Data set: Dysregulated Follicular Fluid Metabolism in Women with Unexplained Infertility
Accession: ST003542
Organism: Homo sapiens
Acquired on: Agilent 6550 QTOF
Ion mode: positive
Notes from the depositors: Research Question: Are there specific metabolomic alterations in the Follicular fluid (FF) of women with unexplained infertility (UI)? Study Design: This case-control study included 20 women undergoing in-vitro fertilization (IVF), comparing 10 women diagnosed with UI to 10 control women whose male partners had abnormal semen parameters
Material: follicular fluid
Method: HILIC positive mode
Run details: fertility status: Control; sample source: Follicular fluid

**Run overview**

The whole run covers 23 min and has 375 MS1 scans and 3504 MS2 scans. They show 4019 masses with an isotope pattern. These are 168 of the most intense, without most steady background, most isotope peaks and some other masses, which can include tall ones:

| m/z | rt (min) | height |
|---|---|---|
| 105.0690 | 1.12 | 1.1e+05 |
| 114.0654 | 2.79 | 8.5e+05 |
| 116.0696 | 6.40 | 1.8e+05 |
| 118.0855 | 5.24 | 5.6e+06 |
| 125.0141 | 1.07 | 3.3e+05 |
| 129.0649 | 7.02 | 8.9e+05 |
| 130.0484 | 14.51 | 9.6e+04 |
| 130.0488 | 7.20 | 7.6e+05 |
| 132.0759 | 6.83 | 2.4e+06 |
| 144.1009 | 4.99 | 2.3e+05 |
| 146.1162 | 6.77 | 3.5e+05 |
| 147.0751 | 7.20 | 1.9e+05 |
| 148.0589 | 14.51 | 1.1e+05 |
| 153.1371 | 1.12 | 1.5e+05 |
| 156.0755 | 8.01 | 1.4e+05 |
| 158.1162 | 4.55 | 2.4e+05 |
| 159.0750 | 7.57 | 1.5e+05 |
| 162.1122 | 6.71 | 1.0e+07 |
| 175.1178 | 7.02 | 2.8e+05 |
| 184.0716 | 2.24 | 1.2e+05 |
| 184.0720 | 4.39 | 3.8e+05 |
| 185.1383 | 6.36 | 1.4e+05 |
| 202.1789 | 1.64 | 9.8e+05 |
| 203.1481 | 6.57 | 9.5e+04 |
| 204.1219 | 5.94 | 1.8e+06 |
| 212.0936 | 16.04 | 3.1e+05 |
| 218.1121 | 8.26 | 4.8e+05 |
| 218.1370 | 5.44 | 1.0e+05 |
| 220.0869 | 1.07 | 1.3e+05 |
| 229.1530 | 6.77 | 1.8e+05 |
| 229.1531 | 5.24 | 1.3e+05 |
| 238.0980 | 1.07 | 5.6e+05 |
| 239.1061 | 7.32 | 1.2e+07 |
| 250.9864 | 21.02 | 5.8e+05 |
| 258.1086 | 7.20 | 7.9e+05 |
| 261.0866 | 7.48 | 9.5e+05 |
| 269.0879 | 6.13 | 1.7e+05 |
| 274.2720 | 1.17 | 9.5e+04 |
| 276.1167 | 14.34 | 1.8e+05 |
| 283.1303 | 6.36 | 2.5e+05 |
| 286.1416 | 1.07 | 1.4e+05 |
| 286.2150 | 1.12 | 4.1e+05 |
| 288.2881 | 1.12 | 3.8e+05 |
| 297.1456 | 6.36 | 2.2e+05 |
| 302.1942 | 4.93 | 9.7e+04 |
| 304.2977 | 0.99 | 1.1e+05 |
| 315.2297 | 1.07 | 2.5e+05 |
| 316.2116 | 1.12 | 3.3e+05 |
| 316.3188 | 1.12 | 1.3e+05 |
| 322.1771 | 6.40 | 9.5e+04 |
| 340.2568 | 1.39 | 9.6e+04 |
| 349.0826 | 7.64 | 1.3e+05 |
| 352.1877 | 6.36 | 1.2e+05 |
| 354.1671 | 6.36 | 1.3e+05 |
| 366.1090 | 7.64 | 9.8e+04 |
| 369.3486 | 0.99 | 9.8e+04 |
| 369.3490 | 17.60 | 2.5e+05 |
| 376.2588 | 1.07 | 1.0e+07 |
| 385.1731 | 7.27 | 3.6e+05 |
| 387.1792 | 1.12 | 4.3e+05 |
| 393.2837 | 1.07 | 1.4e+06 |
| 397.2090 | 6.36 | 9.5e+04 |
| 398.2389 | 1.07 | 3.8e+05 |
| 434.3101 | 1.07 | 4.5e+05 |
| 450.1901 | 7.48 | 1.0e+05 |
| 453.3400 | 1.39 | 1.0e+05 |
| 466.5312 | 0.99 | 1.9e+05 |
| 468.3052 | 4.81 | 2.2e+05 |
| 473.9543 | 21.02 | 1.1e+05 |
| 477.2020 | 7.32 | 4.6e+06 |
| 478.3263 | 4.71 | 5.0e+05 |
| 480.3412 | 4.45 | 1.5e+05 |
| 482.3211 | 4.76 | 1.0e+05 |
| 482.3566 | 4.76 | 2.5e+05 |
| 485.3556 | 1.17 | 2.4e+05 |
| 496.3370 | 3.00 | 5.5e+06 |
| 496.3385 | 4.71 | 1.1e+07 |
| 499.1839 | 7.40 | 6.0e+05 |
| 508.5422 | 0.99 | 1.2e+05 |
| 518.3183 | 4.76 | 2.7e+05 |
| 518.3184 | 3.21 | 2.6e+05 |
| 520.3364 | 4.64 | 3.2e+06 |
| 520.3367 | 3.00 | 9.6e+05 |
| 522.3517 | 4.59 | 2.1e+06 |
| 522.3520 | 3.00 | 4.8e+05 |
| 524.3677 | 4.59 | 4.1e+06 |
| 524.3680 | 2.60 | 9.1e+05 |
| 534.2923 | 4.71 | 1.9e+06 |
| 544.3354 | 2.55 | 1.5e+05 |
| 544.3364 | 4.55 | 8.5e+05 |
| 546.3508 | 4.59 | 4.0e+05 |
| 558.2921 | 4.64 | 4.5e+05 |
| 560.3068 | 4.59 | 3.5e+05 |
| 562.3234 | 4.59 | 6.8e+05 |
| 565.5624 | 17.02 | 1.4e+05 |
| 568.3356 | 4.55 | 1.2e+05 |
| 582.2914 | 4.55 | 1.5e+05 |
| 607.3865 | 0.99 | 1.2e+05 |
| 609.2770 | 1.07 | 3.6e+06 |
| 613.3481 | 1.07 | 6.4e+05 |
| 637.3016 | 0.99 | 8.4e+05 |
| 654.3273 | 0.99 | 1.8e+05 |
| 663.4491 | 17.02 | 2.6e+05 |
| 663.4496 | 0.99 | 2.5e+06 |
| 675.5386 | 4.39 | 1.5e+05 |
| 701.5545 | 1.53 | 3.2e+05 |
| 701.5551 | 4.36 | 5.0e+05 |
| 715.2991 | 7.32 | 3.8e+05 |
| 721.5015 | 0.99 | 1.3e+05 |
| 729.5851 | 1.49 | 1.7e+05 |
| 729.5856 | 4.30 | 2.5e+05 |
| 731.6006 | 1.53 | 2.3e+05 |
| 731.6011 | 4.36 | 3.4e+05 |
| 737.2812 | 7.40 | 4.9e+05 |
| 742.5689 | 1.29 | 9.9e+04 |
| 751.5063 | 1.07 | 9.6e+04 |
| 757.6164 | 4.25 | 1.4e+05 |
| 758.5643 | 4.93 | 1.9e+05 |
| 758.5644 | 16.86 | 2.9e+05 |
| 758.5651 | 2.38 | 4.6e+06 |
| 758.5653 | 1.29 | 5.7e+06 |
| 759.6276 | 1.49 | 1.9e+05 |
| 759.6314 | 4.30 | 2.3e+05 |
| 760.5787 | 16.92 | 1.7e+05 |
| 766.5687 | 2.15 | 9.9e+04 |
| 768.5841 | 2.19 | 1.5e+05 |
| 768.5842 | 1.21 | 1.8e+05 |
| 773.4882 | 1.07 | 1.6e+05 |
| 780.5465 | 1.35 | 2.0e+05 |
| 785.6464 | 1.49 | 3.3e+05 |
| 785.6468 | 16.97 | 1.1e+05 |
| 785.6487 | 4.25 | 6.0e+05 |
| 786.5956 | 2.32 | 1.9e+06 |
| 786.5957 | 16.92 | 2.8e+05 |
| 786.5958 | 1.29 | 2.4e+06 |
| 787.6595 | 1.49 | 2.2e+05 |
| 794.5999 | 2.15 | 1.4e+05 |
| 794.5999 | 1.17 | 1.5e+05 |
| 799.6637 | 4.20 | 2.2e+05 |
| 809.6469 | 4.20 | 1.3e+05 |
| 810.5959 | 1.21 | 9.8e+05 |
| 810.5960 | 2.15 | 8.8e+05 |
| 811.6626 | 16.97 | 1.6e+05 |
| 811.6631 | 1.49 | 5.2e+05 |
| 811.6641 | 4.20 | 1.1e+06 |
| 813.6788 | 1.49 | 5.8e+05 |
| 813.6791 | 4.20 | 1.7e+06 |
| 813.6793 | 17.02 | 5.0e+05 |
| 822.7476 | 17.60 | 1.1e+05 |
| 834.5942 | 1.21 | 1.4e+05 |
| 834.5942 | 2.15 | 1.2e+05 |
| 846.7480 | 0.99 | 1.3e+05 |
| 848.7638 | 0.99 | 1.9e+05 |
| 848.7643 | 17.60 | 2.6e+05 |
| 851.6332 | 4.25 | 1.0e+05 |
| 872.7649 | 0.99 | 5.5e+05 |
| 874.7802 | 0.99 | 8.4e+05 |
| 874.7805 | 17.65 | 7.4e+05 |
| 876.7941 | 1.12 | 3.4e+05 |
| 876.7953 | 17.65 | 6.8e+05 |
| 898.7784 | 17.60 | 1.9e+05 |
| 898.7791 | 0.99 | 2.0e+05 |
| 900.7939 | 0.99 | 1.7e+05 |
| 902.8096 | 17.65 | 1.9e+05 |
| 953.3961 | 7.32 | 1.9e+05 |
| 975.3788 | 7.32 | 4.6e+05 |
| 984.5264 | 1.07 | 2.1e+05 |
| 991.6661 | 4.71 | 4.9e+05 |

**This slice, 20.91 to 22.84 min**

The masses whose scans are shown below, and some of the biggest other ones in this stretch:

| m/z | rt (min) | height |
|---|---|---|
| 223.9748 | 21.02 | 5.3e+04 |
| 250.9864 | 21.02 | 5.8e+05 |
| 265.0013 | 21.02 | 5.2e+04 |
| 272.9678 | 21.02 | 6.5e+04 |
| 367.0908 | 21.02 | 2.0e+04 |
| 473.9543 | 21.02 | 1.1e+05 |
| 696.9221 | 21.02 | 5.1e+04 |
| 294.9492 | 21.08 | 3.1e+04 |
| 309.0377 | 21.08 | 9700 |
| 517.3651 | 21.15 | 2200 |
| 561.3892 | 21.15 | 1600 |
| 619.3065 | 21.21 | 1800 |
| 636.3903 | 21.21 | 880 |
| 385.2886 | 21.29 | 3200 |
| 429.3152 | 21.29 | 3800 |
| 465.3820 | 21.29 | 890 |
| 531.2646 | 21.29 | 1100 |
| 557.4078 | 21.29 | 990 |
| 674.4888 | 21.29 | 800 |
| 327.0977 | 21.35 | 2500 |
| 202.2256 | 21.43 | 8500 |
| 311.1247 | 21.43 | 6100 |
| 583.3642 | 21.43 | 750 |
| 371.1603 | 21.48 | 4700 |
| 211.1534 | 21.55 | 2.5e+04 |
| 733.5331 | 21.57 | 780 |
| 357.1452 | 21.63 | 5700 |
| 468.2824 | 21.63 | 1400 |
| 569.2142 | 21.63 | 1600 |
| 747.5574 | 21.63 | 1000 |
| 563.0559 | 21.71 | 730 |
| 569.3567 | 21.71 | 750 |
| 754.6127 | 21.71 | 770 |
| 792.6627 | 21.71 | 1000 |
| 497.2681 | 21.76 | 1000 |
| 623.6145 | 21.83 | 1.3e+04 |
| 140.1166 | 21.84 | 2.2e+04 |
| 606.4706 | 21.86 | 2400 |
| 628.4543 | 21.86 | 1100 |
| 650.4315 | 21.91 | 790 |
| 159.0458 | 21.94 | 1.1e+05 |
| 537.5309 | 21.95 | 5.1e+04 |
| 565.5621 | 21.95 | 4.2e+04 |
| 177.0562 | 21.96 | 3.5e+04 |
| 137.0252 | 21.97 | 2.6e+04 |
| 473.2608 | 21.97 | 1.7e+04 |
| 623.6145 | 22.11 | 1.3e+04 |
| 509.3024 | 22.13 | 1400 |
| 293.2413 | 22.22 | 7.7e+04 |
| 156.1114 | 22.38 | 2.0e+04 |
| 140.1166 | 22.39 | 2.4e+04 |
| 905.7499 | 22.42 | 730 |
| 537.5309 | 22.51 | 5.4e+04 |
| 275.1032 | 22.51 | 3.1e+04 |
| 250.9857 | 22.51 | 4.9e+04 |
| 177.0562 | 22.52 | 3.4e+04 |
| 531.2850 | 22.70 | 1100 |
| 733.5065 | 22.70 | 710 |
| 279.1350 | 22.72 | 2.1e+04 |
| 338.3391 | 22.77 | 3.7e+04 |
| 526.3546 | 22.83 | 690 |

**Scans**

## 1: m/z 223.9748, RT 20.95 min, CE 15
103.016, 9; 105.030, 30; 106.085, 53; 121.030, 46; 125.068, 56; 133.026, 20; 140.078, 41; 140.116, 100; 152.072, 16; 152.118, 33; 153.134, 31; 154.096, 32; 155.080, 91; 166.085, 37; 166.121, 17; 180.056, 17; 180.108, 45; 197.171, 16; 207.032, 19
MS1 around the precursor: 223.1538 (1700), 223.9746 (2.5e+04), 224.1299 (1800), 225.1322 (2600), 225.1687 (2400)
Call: No formula scored well. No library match.

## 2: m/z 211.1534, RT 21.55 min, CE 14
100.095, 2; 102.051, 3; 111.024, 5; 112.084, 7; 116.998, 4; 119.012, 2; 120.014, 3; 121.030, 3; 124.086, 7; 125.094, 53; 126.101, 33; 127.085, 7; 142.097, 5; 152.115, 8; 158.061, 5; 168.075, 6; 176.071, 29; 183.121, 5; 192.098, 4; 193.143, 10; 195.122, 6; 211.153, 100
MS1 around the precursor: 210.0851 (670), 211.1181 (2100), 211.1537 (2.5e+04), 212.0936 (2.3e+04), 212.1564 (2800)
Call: Losses from the precursor: H2O to 193.143. Small ions: 126.101 C6H12N3+. No formula scored well. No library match.

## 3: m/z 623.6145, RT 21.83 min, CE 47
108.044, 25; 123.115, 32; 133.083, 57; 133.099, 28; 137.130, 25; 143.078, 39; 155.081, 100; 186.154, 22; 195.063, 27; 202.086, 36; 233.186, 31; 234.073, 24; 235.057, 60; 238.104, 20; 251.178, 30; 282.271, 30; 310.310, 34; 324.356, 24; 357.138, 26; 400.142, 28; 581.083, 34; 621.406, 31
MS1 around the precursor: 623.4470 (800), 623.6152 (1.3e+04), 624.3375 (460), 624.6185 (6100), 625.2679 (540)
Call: Small ions: 155.081 C7H11N2O2+, 123.115 C9H15+. No formula scored well. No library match.

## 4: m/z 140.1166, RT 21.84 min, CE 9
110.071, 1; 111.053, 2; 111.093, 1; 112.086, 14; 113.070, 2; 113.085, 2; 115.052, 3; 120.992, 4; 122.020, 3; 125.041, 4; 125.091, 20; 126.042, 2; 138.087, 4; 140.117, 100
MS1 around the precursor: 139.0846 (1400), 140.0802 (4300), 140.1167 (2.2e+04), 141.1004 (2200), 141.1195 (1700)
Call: Losses from the precursor: C2H4 to 112.086. Small ions: 112.086 C5H10N3+. No formula scored well. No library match.

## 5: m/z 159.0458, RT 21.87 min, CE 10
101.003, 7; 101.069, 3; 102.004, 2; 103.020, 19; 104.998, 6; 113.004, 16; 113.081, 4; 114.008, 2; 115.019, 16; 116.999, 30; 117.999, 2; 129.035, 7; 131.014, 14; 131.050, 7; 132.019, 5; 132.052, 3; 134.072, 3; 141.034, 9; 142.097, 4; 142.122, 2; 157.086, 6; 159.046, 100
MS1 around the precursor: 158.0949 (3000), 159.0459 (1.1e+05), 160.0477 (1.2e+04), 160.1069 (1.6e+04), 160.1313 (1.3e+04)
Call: Losses from the precursor: C2H4 to 131.014, CH2O to 129.035, C3H6 to 116.999, C2H6O to 113.004. Candidate ion formulas, none certain: C7H11O2S+ 0.28. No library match.

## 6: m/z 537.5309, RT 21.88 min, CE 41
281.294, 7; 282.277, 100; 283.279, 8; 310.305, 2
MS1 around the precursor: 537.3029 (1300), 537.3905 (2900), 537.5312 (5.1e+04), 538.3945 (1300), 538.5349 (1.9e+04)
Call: [M+H]+ of C34H68N2O2; a weak lead is N-[2-(hexadecanoylamino)ethyl]hexadecanamide, CCCCCCCCCCCCCCCC(=O)NCCNC(=O)CCCCCCCCCCCCCCC or something close to it. Estimated probability 0.67. Class: Fatty Acyls.
Peak assignments: m/z 282.277 C18H36NO+

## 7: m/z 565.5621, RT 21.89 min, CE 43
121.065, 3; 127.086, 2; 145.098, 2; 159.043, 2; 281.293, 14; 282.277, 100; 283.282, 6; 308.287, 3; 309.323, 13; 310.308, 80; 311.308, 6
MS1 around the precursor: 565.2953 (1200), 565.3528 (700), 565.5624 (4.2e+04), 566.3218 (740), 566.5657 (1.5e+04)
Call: [M+H]+ of C36H72N2O2; probably N-[2-(hexadecanoylamino)ethyl]octadecanamide, CCCCCCCCCCCCCCCCCC(=O)NCCNC(=O)CCCCCCCCCCCCCCC or a near isomer. Estimated probability 0.72.
Peak assignments: m/z 310.308 C20H40NO+; m/z 309.323 C20H41N2+; m/z 282.277 C18H36NO+; m/z 281.293 C18H37N2+

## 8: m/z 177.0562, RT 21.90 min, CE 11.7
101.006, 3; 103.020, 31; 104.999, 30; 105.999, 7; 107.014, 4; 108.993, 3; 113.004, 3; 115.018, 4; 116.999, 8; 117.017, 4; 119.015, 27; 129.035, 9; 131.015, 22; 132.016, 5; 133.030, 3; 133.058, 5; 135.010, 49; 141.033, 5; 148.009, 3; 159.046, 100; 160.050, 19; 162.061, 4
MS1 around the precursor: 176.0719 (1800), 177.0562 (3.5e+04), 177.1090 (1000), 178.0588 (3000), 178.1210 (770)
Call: Probably not a sample metabolite as such: aluminium adduct ion, AlC5H12NO4+. Estimated probability 0.73.

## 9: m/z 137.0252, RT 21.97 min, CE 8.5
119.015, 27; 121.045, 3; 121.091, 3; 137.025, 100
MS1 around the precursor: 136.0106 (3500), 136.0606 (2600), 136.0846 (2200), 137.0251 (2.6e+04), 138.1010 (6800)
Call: Ion formula probably C4H9O3S+. Estimated probability 0.60.
Peak assignments: m/z 137.025 C4H9O3S+ precursor; m/z 119.015 C4H7O2S+ (loss of H2O)

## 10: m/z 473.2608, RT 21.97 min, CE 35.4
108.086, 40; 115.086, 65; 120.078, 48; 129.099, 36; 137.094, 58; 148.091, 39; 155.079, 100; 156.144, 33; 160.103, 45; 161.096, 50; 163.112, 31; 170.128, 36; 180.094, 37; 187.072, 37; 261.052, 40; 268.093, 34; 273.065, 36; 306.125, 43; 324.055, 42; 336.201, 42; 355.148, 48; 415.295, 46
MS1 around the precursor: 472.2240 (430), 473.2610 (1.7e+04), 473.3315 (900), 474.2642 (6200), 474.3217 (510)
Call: Small ions: 115.086 C5H11N2O+. No formula scored well. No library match.

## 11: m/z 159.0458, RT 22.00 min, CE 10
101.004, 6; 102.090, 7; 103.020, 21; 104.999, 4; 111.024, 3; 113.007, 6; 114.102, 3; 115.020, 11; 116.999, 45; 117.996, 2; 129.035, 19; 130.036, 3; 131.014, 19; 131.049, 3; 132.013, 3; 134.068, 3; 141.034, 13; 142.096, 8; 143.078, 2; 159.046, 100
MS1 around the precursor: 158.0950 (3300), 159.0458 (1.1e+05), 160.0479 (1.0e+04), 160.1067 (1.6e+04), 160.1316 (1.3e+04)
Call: Losses from the precursor: C2H4 to 131.014, CH2O to 129.035, C3H6 to 116.999. No formula scored well. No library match.

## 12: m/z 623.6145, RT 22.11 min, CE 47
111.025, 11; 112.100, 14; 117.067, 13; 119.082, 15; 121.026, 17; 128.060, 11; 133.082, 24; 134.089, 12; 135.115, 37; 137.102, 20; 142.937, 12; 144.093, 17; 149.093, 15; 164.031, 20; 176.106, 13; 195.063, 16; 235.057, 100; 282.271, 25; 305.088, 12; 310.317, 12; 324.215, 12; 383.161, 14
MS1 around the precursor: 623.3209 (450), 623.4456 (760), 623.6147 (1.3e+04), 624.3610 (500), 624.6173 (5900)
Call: Small ions: 135.115 C10H15+. No formula scored well. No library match.

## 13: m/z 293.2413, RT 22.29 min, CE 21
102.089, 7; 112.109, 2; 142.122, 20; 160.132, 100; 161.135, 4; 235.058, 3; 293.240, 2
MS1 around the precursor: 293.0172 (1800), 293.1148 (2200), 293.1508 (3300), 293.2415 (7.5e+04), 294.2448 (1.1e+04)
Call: [M+H]+ of C14H32N2O4; best candidate, uncertain: Edetol, CC(O)CN(CCN(CC(C)O)CC(C)O)CC(C)O. This spectrum alone may not be enough to confirm it. Estimated probability 0.63.
Peak assignments: m/z 293.240 C14H33N2O4+ precursor; m/z 160.132 C8H18NO2+; m/z 142.122 C8H16NO+; m/z 102.089 C5H12NO+
Ranked candidates for C14H32N2O4 [M+H]+: 0.63 Edetol, CC(O)CN(CCN(CC(C)O)CC(C)O)CC(C)O; 0.37 other

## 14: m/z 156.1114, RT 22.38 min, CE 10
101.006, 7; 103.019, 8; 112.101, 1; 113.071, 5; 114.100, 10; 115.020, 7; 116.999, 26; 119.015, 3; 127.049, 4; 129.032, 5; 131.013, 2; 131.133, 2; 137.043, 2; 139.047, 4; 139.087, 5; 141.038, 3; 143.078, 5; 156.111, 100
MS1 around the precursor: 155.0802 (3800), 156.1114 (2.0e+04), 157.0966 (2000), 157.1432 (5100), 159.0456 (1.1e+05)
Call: Losses from the precursor: C2H2O to 114.100. No formula scored well. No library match.

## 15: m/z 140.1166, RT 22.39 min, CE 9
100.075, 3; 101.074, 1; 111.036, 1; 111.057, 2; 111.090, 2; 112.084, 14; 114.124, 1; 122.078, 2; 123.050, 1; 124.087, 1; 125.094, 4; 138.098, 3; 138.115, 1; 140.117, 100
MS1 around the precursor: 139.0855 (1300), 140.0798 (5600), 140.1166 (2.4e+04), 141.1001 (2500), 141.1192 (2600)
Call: Losses from the precursor: C2H4 to 112.084. No formula scored well. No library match.

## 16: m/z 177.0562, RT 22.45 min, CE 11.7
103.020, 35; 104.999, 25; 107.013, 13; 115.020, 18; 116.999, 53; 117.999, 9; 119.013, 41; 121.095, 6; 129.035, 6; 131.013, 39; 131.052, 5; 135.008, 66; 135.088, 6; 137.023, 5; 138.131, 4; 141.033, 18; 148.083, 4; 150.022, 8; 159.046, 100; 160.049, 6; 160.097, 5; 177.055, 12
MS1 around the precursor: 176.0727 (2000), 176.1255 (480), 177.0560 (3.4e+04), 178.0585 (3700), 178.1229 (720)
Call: Probably not a sample metabolite as such: aluminium adduct ion, AlC5H12NO4+. Estimated probability 0.73.

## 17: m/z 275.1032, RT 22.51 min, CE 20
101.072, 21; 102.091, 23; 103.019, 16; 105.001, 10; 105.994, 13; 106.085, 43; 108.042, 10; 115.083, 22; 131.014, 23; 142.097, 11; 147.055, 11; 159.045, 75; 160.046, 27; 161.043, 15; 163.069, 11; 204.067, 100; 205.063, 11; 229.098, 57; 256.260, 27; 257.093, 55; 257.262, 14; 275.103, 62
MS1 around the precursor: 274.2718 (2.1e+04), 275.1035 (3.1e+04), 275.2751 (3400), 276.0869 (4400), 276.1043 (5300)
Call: Losses from the precursor: H2O to 257.093, CH2O2 to 229.098. Small ions: 102.091 C5H12NO+. No formula scored well. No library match.

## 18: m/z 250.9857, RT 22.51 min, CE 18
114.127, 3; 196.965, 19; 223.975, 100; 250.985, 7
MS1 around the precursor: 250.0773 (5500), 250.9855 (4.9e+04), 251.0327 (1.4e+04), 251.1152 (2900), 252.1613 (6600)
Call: Reads as inorganic or metal-containing ion. A better scan would help confirm this. Estimated probability 0.78.

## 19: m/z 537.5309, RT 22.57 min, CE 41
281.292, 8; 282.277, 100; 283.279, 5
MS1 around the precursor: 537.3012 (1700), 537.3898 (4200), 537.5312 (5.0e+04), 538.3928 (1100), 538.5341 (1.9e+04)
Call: [M+H]+ of C34H68N2O2; a weak lead is N-[2-(hexadecanoylamino)ethyl]hexadecanamide, CCCCCCCCCCCCCCCC(=O)NCCNC(=O)CCCCCCCCCCCCCCC or something close to it. Estimated probability 0.66. Class: Fatty Acyls.
Peak assignments: m/z 282.277 C18H36NO+; m/z 281.292 C18H37N2+

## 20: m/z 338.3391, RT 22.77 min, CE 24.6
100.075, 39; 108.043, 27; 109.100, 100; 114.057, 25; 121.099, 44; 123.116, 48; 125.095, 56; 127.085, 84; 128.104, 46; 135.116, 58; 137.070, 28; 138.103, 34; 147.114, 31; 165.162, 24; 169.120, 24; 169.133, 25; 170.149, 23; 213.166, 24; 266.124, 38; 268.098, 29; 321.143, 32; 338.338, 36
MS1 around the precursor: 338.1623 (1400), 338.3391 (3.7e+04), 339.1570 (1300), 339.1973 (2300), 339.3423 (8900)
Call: Ion formula probably C22H44NO+. Some main peaks are unassigned, so the spectrum may be mixed.

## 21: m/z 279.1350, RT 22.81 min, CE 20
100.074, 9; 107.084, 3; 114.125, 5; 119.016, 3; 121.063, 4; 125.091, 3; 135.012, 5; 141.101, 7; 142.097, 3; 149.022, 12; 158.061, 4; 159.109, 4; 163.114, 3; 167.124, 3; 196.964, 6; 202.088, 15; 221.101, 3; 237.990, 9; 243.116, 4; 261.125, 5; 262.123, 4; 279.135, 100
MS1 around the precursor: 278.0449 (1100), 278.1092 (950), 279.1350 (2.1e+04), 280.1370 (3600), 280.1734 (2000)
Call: Losses from the precursor: H2O to 261.125. Small ions: 141.101 C7H13N2O+, 107.084 C8H11+. No formula scored well. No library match.

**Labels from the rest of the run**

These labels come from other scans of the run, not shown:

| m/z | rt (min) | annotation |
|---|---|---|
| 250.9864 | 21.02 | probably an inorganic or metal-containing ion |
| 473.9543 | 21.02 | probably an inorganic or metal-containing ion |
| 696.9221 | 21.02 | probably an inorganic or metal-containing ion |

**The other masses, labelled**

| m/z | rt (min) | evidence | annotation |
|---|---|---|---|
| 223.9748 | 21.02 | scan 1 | unknown |
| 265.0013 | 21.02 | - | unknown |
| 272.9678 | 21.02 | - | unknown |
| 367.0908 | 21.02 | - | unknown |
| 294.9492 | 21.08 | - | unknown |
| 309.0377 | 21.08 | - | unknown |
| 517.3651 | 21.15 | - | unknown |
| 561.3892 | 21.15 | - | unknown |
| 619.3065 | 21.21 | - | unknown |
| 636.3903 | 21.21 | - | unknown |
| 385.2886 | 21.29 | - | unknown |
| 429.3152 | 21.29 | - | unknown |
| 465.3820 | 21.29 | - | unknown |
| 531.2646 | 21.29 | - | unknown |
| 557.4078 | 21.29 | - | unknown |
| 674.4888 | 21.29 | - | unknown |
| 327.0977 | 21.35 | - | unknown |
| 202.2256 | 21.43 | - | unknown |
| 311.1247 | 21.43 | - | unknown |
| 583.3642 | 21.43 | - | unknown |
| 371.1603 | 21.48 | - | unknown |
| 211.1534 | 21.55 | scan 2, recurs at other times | unknown (perhaps background, or a peak's tail) |
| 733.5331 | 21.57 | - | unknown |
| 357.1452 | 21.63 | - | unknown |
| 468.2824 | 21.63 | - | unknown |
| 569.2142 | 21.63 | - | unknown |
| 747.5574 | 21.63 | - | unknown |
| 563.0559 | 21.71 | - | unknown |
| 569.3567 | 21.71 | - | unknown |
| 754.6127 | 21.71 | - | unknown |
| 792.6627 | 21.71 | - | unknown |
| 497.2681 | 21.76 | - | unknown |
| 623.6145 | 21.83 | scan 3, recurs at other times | unknown (perhaps background, or a peak's tail) |
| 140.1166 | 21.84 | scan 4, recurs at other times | unknown (perhaps background, or a peak's tail) |
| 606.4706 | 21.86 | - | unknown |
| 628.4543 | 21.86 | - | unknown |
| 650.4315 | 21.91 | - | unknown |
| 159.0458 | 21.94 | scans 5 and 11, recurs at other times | unknown (perhaps background, or a peak's tail) |
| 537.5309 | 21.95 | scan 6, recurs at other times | tentatively N-[2-(hexadecanoylamino)ethyl]hexadecanamide or an isomer, C34H68N2O2 [M+H]+, usually a lab contaminant (perhaps background, or a peak's tail) |
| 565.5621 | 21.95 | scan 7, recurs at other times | likely N-[2-(hexadecanoylamino)ethyl]octadecanamide or an isomer, C36H72N2O2 [M+H]+, usually a lab contaminant (perhaps background, or a peak's tail) |
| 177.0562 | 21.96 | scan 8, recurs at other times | probably an aluminium adduct ion (perhaps background, or a peak's tail) |
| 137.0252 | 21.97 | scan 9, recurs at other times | tentatively C4H9O3S+ (perhaps background, or a peak's tail) |
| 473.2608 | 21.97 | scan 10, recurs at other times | unknown (perhaps background, or a peak's tail) |
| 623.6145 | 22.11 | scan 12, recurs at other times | unknown (perhaps background, or a peak's tail) |
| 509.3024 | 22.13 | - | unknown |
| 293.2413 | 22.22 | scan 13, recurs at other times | tentatively Edetol, C14H32N2O4 [M+H]+, usually a lab contaminant (perhaps background, or a peak's tail) |
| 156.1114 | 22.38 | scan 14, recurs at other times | unknown (perhaps background, or a peak's tail) |
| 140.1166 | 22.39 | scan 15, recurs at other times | unknown (perhaps background, or a peak's tail) |
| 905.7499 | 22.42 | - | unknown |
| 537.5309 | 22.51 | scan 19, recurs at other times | tentatively N-[2-(hexadecanoylamino)ethyl]hexadecanamide or an isomer, C34H68N2O2 [M+H]+, usually a lab contaminant (perhaps background, or a peak's tail) |
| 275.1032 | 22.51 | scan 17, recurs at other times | unknown (perhaps background, or a peak's tail) |
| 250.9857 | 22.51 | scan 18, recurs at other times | probably an inorganic or metal-containing ion (perhaps background, or a peak's tail) |
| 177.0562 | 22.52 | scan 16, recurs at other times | probably an aluminium adduct ion (perhaps background, or a peak's tail) |
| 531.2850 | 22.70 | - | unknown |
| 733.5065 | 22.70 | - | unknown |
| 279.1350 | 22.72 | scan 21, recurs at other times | unknown (perhaps background, or a peak's tail) |
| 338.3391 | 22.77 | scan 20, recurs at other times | tentatively C22H44NO+ (the spectrum may be mixed) (perhaps background, or a peak's tail) |
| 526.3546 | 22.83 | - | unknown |